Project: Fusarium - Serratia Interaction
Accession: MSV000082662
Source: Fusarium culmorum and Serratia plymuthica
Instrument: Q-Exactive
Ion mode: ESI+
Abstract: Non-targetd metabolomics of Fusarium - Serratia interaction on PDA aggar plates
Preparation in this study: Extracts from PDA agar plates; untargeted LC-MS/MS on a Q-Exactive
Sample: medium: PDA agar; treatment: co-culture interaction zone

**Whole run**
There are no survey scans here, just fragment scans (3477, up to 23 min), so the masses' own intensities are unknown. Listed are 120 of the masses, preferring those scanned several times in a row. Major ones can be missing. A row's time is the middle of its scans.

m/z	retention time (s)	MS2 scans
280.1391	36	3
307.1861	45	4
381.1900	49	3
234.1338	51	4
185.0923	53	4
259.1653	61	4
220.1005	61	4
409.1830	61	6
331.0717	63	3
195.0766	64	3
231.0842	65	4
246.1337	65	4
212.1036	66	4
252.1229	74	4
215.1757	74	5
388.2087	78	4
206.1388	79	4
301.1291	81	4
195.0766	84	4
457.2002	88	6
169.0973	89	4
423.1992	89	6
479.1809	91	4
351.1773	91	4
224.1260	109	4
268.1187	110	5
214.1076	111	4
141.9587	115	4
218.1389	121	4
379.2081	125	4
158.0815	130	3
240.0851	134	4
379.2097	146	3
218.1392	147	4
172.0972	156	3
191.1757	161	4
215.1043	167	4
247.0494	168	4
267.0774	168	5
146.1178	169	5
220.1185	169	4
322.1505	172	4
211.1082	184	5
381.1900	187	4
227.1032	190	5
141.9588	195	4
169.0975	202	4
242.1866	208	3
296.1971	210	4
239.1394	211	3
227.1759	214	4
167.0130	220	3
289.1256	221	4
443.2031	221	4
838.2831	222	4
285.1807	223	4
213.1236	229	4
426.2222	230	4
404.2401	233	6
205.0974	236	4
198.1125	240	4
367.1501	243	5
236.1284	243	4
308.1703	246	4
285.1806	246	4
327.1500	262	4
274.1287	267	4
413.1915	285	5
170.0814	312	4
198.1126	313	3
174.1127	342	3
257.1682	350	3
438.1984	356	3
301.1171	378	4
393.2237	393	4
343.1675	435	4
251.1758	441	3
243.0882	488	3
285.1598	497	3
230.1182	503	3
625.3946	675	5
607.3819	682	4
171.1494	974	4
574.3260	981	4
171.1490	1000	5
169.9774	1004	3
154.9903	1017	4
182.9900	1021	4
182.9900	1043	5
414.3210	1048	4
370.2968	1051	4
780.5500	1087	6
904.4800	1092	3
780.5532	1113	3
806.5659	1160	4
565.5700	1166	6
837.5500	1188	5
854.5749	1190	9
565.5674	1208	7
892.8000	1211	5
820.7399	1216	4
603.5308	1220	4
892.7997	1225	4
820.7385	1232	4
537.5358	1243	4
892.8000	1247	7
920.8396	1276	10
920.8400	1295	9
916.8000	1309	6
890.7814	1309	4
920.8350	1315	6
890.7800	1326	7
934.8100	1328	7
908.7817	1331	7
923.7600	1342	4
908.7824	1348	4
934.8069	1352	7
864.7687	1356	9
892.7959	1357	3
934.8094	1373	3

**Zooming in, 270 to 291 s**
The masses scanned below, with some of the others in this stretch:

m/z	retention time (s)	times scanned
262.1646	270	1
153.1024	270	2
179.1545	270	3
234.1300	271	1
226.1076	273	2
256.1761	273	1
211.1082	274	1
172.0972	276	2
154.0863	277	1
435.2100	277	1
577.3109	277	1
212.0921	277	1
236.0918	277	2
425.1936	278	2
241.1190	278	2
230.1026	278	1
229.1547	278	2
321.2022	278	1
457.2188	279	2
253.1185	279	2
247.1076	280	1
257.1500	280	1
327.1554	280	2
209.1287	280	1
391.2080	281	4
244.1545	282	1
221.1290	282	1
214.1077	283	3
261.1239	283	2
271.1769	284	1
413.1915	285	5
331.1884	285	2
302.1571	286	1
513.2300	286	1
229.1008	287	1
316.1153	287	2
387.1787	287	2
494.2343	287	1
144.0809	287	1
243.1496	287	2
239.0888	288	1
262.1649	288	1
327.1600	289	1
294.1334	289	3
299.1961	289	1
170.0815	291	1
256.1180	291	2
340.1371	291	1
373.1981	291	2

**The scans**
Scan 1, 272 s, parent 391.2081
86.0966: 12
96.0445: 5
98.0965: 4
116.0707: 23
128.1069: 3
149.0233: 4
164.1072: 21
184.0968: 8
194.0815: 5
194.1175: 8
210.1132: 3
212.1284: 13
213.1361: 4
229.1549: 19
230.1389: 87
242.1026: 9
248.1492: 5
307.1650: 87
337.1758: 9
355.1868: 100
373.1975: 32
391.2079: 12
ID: C17H31N2O8+; most likely C17H30N2O8 as [M+H]+. No structure assigned. (p = 0.99).
Annotated peaks:
  86.0966 = C5H12N+
  96.0445 = C5H6NO+
  116.0707 = C5H10NO2+
  164.1072 = C10H14NO+
  184.0968 = C9H14NO3+
  194.0815 = C10H12NO3+
  194.1175 = C11H16NO2+
  212.1284 = C11H18NO3+
  229.1549 = C11H21N2O3+
  230.1389 = C11H20NO4+
  242.1026 = C11H16NO5+
  248.1492 = C11H22NO5+
  307.1650 = C16H23N2O4+
  337.1758 = C17H25N2O5+ loss of 3 H2O
  355.1868 = C17H27N2O6+ loss of 2 H2O
  373.1975 = C17H29N2O7+ loss of H2O
  391.2079 = C17H31N2O8+ precursor
Candidates for C17H30N2O8 [M+H]+, with the chance of each:
  CC(C)CC(NCC(=O)C(O)C(O)C(O)CO)C(=O)N1CCCC1C(=O)O (in silico): 15%
  not listed: 85%

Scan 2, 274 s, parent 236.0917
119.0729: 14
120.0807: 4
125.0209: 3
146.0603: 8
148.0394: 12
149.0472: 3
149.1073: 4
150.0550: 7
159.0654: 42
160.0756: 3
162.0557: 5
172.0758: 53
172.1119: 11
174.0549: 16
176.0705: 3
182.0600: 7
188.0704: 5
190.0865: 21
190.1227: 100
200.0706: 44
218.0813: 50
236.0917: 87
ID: C12H14NO4+; most likely C12H13NO4 as [M+H]+. No structure assigned. (p = 0.73).
Annotated peaks:
  119.0729 = C8H9N+•
  146.0603 = C9H8NO+ loss of C3H6O3
  148.0394 = C8H6NO2+ loss of C4H8O2
  150.0550 = C8H8NO2+ loss of C4H6O2
  159.0654 = C7H11O4+ loss of C5H3N
  162.0557 = C9H8NO2+ loss of C3H6O2
  172.0758 = C11H10NO+ loss of CH2O2 + H2O
  174.0549 = C10H8NO2+ loss of C2H6O2
  182.0600 = C12H8NO+ loss of 3 H2O
  188.0704 = C11H10NO2+ loss of CH4O2
  190.0865 = C11H12NO2+ loss of CH2O2
  200.0706 = C12H10NO2+ loss of 2 H2O
  218.0813 = C12H12NO3+ loss of H2O
  236.0917 = C12H14NO4+ precursor

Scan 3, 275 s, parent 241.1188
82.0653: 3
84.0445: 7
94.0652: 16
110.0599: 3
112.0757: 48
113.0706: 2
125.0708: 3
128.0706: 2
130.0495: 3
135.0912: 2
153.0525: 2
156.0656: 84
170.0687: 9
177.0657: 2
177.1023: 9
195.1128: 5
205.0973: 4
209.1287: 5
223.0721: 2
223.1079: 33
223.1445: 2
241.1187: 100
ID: The ion is C11H17N2O4+. (p = 0.99).
Annotated peaks:
  84.0445 = C4H6NO+
  94.0652 = C6H8N+
  112.0757 = C6H10NO+
  156.0656 = C7H10NO3+ loss of C4H7NO
  170.0687 = C7H10N2O3+•
  177.1023 = C10H13N2O+ loss of CH2O2 + H2O
  195.1128 = C10H15N2O2+ loss of CH2O2
  205.0973 = C11H13N2O2+ loss of 2 H2O
  223.1079 = C11H15N2O3+ loss of H2O
  241.1187 = C11H17N2O4+ precursor

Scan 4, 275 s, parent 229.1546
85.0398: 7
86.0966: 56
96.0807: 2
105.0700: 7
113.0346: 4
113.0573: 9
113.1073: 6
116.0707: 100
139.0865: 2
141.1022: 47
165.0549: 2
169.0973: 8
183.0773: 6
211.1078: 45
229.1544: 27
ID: The ion is C11H21N2O3+. Possibly formed in the source. (p = 0.98).
Annotated peaks:
  85.0398 = C3H5N2O+
  86.0966 = C5H12N+
  105.0700 = C8H9+
  113.0346 = C4H5N2O2+
  113.1073 = C6H13N2+
  116.0707 = C5H10NO2+
  141.1022 = C7H13N2O+ loss of C4H8O2
  169.0973 = C8H13N2O2+ loss of C3H8O
  229.1544 = C11H21N2O3+ precursor

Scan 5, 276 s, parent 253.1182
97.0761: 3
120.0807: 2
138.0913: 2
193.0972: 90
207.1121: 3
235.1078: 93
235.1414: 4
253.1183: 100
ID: C12H17N2O4+; most likely C12H16N2O4 as [M+H]+. No structure assigned. (p = 0.78).
Annotated peaks:
  193.0972 = C10H13N2O2+ loss of C2H4O2
  235.1078 = C12H15N2O3+ loss of H2O
  253.1183 = C12H17N2O4+ precursor
Candidates for C12H16N2O4 [M+H]+, with the chance of each:
  3-ethyl-2,5-pyrazinedipropanoic acid, CCc1nc(CCC(=O)O)cnc1CCC(=O)O: 10%
  not listed: 90%

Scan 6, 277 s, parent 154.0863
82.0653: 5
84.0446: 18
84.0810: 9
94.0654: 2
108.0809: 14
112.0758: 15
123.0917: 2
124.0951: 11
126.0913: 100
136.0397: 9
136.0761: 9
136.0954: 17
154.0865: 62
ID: The ion is C8H12NO2+. (p = 1.00).
Annotated peaks:
  82.0653 = C5H8N+ loss of C3H4O2
  84.0446 = C4H6NO+ loss of C4H6O
  84.0810 = C5H10N+ loss of C3H2O2
  108.0809 = C7H10N+ loss of CH2O2
  112.0758 = C6H10NO+ loss of C2H2O
  126.0913 = C7H12NO+ loss of CO
  136.0761 = C8H10NO+ loss of H2O
  154.0865 = C8H12NO2+ precursor

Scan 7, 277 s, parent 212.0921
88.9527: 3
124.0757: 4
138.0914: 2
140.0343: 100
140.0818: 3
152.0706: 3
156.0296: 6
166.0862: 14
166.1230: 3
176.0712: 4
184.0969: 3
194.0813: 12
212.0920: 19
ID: The ion is C10H14NO4+. (p = 0.98).
Annotated peaks:
  124.0757 = C7H10NO+ loss of C3H4O3
  140.0343 = C6H6NO3+ loss of C4H8O
  156.0296 = C6H6NO4+ loss of C4H8
  166.0862 = C9H12NO2+ loss of CH2O2
  176.0712 = C10H10NO2+ loss of 2 H2O
  194.0813 = C10H12NO3+ loss of H2O
  212.0920 = C10H14NO4+ precursor

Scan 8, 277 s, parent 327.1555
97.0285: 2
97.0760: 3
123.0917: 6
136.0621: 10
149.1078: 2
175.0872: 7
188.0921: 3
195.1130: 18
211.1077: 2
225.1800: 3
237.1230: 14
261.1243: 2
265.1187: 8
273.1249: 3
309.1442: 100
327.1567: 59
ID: The ion is C15H23N2O6+. (p = 0.94).
Annotated peaks:
  123.0917 = C7H11N2+
  175.0872 = C10H11N2O+
  195.1130 = C10H15N2O2+
  237.1230 = C12H17N2O3+ loss of C3H6O3
  265.1187 = C13H17N2O4+ loss of C2H6O2
  309.1442 = C15H21N2O5+ loss of H2O
  327.1567 = C15H23N2O6+ precursor

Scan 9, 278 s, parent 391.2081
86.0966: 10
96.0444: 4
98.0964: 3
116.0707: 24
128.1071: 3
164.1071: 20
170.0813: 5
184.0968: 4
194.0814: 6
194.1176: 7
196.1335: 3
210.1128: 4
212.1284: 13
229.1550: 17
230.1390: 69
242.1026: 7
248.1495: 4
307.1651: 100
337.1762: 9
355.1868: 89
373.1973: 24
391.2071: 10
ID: C17H31N2O8+; most likely C17H30N2O8 as [M+H]+. No structure assigned. (p = 0.99). Likely class: Carboxylic acids and derivatives.
Annotated peaks:
  86.0966 = C5H12N+
  116.0707 = C5H10NO2+
  164.1071 = C10H14NO+
  170.0813 = C8H12NO3+
  194.0814 = C10H12NO3+
  194.1176 = C11H16NO2+
  210.1128 = C11H16NO3+
  212.1284 = C11H18NO3+
  229.1550 = C11H21N2O3+
  230.1390 = C11H20NO4+
  242.1026 = C11H16NO5+
  307.1651 = C16H23N2O4+
  337.1762 = C17H25N2O5+ loss of 3 H2O
  355.1868 = C17H27N2O6+ loss of 2 H2O
  373.1973 = C17H29N2O7+ loss of H2O
  391.2071 = C17H31N2O8+ precursor
Candidates for C17H30N2O8 [M+H]+, with the chance of each:
  CC(C)CC(NCC(=O)C(O)C(O)C(O)CO)C(=O)N1CCCC1C(=O)O (in silico): 15%
  not listed: 85%

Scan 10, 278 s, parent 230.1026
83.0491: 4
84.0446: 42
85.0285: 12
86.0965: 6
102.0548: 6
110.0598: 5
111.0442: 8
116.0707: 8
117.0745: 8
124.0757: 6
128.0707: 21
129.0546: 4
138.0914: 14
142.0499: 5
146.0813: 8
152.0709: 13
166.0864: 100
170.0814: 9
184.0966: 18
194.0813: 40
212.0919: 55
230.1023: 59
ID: The ion is C10H16NO5+. (p = 0.99).
Annotated peaks:
  84.0446 = C4H6NO+
  85.0285 = C4H5O2+
  86.0965 = C5H12N+
  102.0548 = C4H8NO2+
  110.0598 = C6H8NO+
  111.0442 = C6H7O2+
  116.0707 = C5H10NO2+
  124.0757 = C7H10NO+
  128.0707 = C6H10NO2+
  138.0914 = C8H12NO+ loss of C2H4O4
  142.0499 = C6H8NO3+ loss of C4H8O2
  146.0813 = C6H12NO3+ loss of C4H4O2
  152.0709 = C8H10NO2+ loss of C2H6O3
  166.0864 = C9H12NO2+ loss of CH2O2 + H2O
  170.0814 = C8H12NO3+ loss of C2H4O2
  184.0966 = C9H14NO3+ loss of CH2O2
  194.0813 = C10H12NO3+ loss of 2 H2O
  212.0919 = C10H14NO4+ loss of H2O
  230.1023 = C10H16NO5+ precursor

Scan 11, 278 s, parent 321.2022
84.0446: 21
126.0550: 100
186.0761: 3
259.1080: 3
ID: Tentative composition C14H29N2O6+. (p = 0.51).
Annotated peaks:
  84.0446 = C4H6NO+
  126.0550 = C6H8NO2+
Candidates, with the chance of each:
  CC(=O)NC1C(OC2CCCCC2)OC(CO)C(O)C1O as [M+NH4]+: 20%
  CC(=O)NC1C(OCCCCCCN)OC(CO)C(O)C1O as [M+H]+: 3%
  not listed: 77%

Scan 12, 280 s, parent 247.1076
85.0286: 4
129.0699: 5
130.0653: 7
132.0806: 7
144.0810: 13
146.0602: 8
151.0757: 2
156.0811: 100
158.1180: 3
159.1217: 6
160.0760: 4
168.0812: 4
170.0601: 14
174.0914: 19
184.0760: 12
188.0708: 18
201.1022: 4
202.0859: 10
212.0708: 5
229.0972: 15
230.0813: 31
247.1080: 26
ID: C13H15N2O3+; most likely C13H14N2O3 as [M+H]+. No structure assigned. (p = 0.94).
Annotated peaks:
  129.0699 = C10H9+
  130.0653 = C9H8N+
  132.0806 = C9H10N+
  144.0810 = C10H10N+
  146.0602 = C9H8NO+
  156.0811 = C11H10N+ loss of C2H5NO3
  160.0760 = C10H10NO+ loss of C3H5NO2
  170.0601 = C11H8NO+ loss of C2H7NO2
  174.0914 = C11H12NO+ loss of C2H3NO2
  184.0760 = C12H10NO+ loss of CH5NO2
  188.0708 = C11H10NO2+ loss of C2H5NO
  202.0859 = C12H12NO2+ loss of CH3NO
  212.0708 = C13H10NO2+ loss of H2O + NH3
  229.0972 = C13H13N2O2+ loss of H2O
  230.0813 = C13H12NO3+ loss of NH3
  247.1080 = C13H15N2O3+ precursor
Candidates for C13H14N2O3 [M+H]+, with the chance of each:
  O=C(O)C1Cc2c([nH]c3ccccc23)C(CO)N1: 43%
  2-amino-5-(1H-indol-3-yl)-4-oxopentanoic acid, NC(CC(=O)Cc1c[nH]c2ccccc12)C(=O)O: 4%
  not listed: 53%

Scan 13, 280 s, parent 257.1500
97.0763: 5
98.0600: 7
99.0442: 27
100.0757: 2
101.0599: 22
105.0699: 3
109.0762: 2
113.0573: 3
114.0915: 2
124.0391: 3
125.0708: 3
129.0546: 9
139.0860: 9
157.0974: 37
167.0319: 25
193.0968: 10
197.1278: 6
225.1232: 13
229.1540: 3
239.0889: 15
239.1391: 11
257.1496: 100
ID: Tentative composition C12H21N2O4+. (p = 0.89).
Annotated peaks:
  97.0763 = C5H9N2+
  98.0600 = C5H8NO+
  99.0442 = C5H7O2+
  100.0757 = C5H10NO+
  101.0599 = C5H9O2+
  105.0699 = C8H9+
  109.0762 = C6H9N2+
  114.0915 = C6H12NO+
  124.0391 = C6H6NO2+
  125.0708 = C6H9N2O+
  129.0546 = C6H9O3+
  139.0860 = C7H11N2O+
  157.0974 = C7H13N2O2+
  193.0968 = C10H13N2O2+
  197.1278 = C10H17N2O2+ loss of C2H4O2
  225.1232 = C11H17N2O3+ loss of CH4O
  229.1540 = C11H21N2O3+ loss of CO
  239.1391 = C12H19N2O3+ loss of H2O
  257.1496 = C12H21N2O4+ precursor

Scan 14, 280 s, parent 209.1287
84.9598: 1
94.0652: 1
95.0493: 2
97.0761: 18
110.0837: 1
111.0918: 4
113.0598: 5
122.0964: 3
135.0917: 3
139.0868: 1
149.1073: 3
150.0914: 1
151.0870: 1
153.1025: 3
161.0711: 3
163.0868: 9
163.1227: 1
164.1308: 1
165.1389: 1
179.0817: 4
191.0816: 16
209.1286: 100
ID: The ion is C11H17N2O2+. (p = 0.91).
Annotated peaks:
  94.0652 = C6H8N+
  95.0493 = C6H7O+
  97.0761 = C5H9N2+
  111.0918 = C6H11N2+ loss of C5H6O2
  113.0598 = C6H9O2+ loss of C5H8N2
  122.0964 = C8H12N+ loss of C3H5NO2
  135.0917 = C8H11N2+ loss of C3H6O2
  139.0868 = C7H11N2O+ loss of C4H6O
  149.1073 = C9H13N2+ loss of C2H4O2
  150.0914 = C9H12NO+ loss of C2H5NO
  151.0870 = C8H11N2O+ loss of C3H6O
  153.1025 = C8H13N2O+ loss of C3H4O
  161.0711 = C9H9N2O+
  163.0868 = C9H11N2O+ loss of C2H6O
  163.1227 = C10H15N2+ loss of CH2O2
  165.1389 = C10H17N2+ loss of CO2
  179.0817 = C9H11N2O2+ loss of C2H6
  209.1286 = C11H17N2O2+ precursor

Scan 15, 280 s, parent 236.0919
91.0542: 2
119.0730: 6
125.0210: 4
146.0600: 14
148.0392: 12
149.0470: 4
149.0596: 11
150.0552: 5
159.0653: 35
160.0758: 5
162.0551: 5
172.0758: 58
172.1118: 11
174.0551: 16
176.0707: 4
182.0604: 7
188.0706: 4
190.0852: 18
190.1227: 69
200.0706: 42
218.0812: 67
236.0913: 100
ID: C12H14NO4+; most likely C12H13NO4 as [M+H]+. No structure assigned. (p = 0.74).
Annotated peaks:
  146.0600 = C9H8NO+ loss of C3H6O3
  148.0392 = C8H6NO2+ loss of C4H8O2
  149.0596 = C9H9O2+ loss of C3H5NO2
  150.0552 = C8H8NO2+ loss of C4H6O2
  159.0653 = C7H11O4+ loss of C5H3N
  160.0758 = C10H10NO+ loss of C2H4O3
  162.0551 = C9H8NO2+ loss of C3H6O2
  172.0758 = C11H10NO+ loss of CH2O2 + H2O
  174.0551 = C10H8NO2+ loss of C2H6O2
  176.0707 = C10H10NO2+ loss of C2H4O2
  182.0604 = C12H8NO+ loss of 3 H2O
  188.0706 = C11H10NO2+ loss of CH4O2
  200.0706 = C12H10NO2+ loss of 2 H2O
  218.0812 = C12H12NO3+ loss of H2O
  236.0913 = C12H14NO4+ precursor

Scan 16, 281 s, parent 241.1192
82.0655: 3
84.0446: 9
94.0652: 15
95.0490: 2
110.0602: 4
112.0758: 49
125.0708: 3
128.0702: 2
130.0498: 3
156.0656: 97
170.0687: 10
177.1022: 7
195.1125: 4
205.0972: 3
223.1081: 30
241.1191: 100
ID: The ion is C11H17N2O4+. (p = 0.99).
Annotated peaks:
  84.0446 = C4H6NO+
  94.0652 = C6H8N+
  112.0758 = C6H10NO+
  156.0656 = C7H10NO3+ loss of C4H7NO
  170.0687 = C7H10N2O3+•
  177.1022 = C10H13N2O+ loss of CH2O2 + H2O
  223.1081 = C11H15N2O3+ loss of H2O
  241.1191 = C11H17N2O4+ precursor

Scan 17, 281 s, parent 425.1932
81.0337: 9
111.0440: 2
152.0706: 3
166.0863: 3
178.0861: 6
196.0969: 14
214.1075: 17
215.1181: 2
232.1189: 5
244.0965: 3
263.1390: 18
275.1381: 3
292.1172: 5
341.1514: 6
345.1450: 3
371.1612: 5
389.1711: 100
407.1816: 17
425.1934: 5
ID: C20H29N2O8+; most likely C20H28N2O8 as [M+H]+. No structure assigned. (p = 0.98).
Annotated peaks:
  81.0337 = C5H5O+
  178.0861 = C10H12NO2+
  196.0969 = C10H14NO3+
  214.1075 = C10H16NO4+
  232.1189 = C10H18NO5+
  263.1390 = C14H19N2O3+
  292.1172 = C15H18NO5+
  341.1514 = C19H21N2O4+
  371.1612 = C20H23N2O5+ loss of 3 H2O
  389.1711 = C20H25N2O6+ loss of 2 H2O
  407.1816 = C20H27N2O7+ loss of H2O
  425.1934 = C20H29N2O8+ precursor
Candidates for C20H28N2O8 [M+H]+, with the chance of each:
  O=C(O)C(Cc1ccccc1)NC(=O)C1CCCN1CC(=O)C(O)C(O)C(O)CO (in silico): 10%
  O=C(O)C(Cc1ccccc1)NC(=O)C1CCCN1CC1(O)OC(CO)C(O)C1O (in silico): 9%
  not listed: 81%

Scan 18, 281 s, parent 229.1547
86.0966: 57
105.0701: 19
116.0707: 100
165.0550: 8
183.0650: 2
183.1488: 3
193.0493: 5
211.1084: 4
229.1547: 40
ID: The ion is C11H21N2O3+. Possibly formed in the source. (p = 1.00).
Annotated peaks:
  86.0966 = C5H12N+
  105.0701 = C8H9+
  116.0707 = C5H10NO2+
  229.1547 = C11H21N2O3+ precursor

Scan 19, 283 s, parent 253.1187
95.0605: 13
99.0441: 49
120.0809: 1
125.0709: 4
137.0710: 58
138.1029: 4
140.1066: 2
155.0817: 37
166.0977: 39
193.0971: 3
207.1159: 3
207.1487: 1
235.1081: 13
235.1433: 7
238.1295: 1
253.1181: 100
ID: The ion is C12H17N2O4+. (p = 0.98).
Annotated peaks:
  95.0605 = C5H7N2+
  99.0441 = C5H7O2+
  125.0709 = C6H9N2O+
  137.0710 = C7H9N2O+
  155.0817 = C7H11N2O2+ loss of C5H6O2
  193.0971 = C10H13N2O2+ loss of C2H4O2
  235.1081 = C12H15N2O3+ loss of H2O
  253.1181 = C12H17N2O4+ precursor

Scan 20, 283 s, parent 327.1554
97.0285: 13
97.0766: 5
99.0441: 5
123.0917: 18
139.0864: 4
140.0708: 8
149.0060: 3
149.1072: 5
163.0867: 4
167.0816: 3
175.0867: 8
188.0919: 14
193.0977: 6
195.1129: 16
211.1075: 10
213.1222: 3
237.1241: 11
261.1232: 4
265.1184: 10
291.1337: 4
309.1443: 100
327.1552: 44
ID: The ion is C15H23N2O6+. (p = 0.94).
Annotated peaks:
  97.0285 = C5H5O2+
  97.0766 = C5H9N2+
  99.0441 = C5H7O2+
  123.0917 = C7H11N2+
  139.0864 = C7H11N2O+
  140.0708 = C7H10NO2+
  149.1072 = C9H13N2+
  175.0867 = C10H11N2O+
  188.0919 = C8H14NO4+
  193.0977 = C10H13N2O2+
  195.1129 = C10H15N2O2+
  211.1075 = C10H15N2O3+
  237.1241 = C12H17N2O3+ loss of C3H6O3
  265.1184 = C13H17N2O4+ loss of C2H6O2
  291.1337 = C15H19N2O4+ loss of 2 H2O
  309.1443 = C15H21N2O5+ loss of H2O
  327.1552 = C15H23N2O6+ precursor

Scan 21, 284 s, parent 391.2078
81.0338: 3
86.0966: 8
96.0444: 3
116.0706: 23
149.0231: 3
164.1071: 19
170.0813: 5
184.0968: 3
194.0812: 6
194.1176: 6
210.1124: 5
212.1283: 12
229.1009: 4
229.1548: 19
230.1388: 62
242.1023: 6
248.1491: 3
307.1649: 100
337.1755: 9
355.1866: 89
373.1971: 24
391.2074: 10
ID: C17H31N2O8+; most likely C17H30N2O8 as [M+H]+. No structure assigned. (p = 0.99).
Annotated peaks:
  86.0966 = C5H12N+
  116.0706 = C5H10NO2+
  164.1071 = C10H14NO+
  170.0813 = C8H12NO3+
  194.0812 = C10H12NO3+
  194.1176 = C11H16NO2+
  210.1124 = C11H16NO3+
  212.1283 = C11H18NO3+
  229.1548 = C11H21N2O3+
  230.1388 = C11H20NO4+
  242.1023 = C11H16NO5+
  307.1649 = C16H23N2O4+
  337.1755 = C17H25N2O5+ loss of 3 H2O
  355.1866 = C17H27N2O6+ loss of 2 H2O
  373.1971 = C17H29N2O7+ loss of H2O
  391.2074 = C17H31N2O8+ precursor
Candidates for C17H30N2O8 [M+H]+, with the chance of each:
  CC(C)CC(NCC(=O)C(O)C(O)C(O)CO)C(=O)N1CCCC1C(=O)O (in silico): 15%
  not listed: 85%

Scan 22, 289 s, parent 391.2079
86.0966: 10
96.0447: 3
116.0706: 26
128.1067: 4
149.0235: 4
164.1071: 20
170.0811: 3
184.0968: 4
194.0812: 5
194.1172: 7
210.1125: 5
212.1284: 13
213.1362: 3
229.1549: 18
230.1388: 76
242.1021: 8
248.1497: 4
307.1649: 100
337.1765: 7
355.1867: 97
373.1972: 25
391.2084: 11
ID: C17H31N2O8+; most likely C17H30N2O8 as [M+H]+. No structure assigned. (p = 0.99).
Annotated peaks:
  86.0966 = C5H12N+
  116.0706 = C5H10NO2+
  128.1067 = C7H14NO+
  164.1071 = C10H14NO+
  194.0812 = C10H12NO3+
  194.1172 = C11H16NO2+
  210.1125 = C11H16NO3+
  212.1284 = C11H18NO3+
  229.1549 = C11H21N2O3+
  230.1388 = C11H20NO4+
  242.1021 = C11H16NO5+
  307.1649 = C16H23N2O4+
  337.1765 = C17H25N2O5+ loss of 3 H2O
  355.1867 = C17H27N2O6+ loss of 2 H2O
  373.1972 = C17H29N2O7+ loss of H2O
  391.2084 = C17H31N2O8+ precursor
Candidates for C17H30N2O8 [M+H]+, with the chance of each:
  CC(C)CC(NCC(=O)C(O)C(O)C(O)CO)C(=O)N1CCCC1C(=O)O (in silico): 15%
  not listed: 85%

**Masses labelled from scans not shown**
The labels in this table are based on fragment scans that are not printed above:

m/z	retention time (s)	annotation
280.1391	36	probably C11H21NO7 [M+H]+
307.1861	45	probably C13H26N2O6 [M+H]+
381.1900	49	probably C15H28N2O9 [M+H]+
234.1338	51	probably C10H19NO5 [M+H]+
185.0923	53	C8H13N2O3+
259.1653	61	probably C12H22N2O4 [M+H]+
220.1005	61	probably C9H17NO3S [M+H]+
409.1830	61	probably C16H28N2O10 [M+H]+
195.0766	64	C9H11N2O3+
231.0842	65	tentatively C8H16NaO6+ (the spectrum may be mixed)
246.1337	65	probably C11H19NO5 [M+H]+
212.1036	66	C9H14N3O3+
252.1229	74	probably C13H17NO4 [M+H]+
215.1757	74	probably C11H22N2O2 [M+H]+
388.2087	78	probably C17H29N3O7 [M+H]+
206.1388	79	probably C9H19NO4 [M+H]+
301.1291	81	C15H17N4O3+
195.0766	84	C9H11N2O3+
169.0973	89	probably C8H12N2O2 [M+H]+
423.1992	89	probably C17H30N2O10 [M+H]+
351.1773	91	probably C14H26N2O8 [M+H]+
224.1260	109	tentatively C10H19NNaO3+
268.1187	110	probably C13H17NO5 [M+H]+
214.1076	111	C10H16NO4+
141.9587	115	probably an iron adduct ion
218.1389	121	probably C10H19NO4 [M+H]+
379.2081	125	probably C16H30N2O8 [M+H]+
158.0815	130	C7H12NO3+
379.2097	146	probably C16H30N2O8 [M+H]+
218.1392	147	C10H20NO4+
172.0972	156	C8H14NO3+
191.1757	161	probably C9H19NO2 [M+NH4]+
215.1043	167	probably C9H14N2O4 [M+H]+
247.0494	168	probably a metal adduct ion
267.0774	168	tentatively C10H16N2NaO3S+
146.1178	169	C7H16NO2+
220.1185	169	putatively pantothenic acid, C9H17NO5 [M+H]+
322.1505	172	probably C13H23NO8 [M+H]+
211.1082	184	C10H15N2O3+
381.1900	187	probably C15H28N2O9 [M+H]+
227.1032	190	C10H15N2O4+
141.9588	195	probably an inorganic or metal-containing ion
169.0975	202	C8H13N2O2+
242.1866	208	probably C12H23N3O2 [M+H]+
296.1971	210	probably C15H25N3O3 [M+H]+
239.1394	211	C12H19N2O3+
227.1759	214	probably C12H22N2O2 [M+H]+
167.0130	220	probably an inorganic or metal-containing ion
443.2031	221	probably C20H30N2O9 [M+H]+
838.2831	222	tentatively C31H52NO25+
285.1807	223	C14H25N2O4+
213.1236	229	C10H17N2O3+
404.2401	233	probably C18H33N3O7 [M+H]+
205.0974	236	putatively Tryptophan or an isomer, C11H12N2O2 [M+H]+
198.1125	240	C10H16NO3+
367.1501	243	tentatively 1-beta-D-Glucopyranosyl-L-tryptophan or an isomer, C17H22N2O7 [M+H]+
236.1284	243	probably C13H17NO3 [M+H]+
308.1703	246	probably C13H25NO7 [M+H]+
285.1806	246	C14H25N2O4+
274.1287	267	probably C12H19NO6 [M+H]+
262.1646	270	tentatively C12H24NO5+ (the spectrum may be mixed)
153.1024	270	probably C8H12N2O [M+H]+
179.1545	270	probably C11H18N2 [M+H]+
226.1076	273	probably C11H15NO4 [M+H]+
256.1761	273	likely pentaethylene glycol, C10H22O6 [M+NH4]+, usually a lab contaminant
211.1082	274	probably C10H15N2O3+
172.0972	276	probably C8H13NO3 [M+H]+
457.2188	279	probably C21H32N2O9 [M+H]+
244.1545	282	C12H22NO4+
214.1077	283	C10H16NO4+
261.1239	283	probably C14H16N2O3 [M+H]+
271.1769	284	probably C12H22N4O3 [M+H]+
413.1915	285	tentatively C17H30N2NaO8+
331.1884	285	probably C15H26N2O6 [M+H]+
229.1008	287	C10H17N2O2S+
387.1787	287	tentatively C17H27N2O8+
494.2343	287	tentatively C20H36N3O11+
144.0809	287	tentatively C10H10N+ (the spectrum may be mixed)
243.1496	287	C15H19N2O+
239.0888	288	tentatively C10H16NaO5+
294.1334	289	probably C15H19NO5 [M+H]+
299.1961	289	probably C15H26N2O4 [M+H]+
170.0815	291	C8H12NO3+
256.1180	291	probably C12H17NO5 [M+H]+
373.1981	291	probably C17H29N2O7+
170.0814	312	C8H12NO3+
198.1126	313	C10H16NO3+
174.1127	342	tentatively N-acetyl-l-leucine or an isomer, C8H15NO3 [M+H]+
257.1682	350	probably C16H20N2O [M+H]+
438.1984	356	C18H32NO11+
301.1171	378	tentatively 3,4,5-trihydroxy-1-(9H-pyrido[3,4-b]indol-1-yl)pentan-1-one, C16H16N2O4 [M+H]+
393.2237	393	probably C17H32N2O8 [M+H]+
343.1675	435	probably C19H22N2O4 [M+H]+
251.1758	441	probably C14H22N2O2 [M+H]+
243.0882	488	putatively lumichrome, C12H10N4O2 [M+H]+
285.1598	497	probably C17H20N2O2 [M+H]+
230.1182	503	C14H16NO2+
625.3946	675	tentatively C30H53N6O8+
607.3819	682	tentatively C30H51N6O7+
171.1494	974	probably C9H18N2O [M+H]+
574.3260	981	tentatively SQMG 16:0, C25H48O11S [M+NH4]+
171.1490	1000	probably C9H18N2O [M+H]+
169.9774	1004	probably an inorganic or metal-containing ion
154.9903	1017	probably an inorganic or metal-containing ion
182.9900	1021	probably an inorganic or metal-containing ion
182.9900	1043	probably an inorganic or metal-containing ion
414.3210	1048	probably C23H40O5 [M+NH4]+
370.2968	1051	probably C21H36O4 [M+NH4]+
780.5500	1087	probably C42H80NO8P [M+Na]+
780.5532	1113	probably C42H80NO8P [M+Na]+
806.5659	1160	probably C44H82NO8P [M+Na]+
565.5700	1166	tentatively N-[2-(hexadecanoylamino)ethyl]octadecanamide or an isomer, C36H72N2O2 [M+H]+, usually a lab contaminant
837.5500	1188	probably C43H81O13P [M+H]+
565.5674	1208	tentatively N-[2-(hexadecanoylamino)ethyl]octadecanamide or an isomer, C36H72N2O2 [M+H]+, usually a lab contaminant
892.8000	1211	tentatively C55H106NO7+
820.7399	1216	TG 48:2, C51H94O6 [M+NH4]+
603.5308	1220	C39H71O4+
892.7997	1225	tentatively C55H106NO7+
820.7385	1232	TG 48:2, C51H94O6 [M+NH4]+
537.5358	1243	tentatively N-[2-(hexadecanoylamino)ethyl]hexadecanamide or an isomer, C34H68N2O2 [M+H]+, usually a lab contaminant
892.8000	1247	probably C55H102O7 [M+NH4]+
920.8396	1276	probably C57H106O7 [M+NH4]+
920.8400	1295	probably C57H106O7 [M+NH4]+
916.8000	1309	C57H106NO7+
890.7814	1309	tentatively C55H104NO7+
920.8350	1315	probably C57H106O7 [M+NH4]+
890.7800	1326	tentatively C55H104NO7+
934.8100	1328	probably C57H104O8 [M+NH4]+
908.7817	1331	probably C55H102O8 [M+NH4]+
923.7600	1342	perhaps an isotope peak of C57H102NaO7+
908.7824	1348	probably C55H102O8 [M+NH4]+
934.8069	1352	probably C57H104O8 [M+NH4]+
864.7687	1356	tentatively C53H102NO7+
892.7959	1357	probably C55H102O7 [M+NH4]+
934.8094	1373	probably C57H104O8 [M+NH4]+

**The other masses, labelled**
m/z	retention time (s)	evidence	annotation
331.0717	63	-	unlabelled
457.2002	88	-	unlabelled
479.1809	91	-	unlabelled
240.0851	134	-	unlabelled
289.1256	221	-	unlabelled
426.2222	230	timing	probably [M+Na]+ of the molecule that gives 404.2401 (C18H33N3O7)
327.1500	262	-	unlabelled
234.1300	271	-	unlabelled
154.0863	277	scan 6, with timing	probably [M+H-H2O]+ of the molecule that gives 172.0972 (C8H13NO3)
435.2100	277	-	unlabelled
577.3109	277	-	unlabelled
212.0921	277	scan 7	C10H14NO4+
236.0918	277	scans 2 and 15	probably C12H13NO4 [M+H]+
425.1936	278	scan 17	probably C20H28N2O8 [M+H]+
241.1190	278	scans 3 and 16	C11H17N2O4+
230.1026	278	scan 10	C10H16NO5+
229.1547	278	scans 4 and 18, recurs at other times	C11H21N2O3+ (perhaps background, or a peak's tail)
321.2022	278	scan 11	tentatively C14H29N2O6+
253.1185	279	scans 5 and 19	probably C12H16N2O4 [M+H]+
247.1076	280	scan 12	probably C13H14N2O3 [M+H]+
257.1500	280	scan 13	tentatively C12H21N2O4+
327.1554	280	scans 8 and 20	C15H23N2O6+
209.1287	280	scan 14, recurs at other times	C11H17N2O2+ (perhaps background, or a peak's tail)
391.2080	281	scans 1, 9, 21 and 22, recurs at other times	probably C17H30N2O8 [M+H]+ (perhaps background, or a peak's tail)
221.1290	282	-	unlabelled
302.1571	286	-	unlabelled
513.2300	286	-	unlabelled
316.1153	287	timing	probably [M+Na]+ of the molecule that gives 294.1334 (C15H19NO5)
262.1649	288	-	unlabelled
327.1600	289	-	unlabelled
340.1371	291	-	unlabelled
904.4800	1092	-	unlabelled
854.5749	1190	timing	probably [M+NH4]+ of the molecule that gives 837.5500 (C43H81O13P)

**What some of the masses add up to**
- At 233 s, 2 masses probably come from one molecule, C18H33N3O7: 404.2401 [M+H]+ and 426.2222 [M+Na]+.
- At 276 s, 2 masses probably come from one molecule, C8H13NO3: 172.0972 [M+H]+ and 154.0863 [M+H-H2O]+.
- At 289 s, 2 masses probably come from one molecule, C15H19NO5: 294.1334 [M+H]+ and 316.1153 [M+Na]+.
- At 1188 s, 2 masses probably come from one molecule, C43H81O13P: 837.5500 [M+H]+ and 854.5749 [M+NH4]+.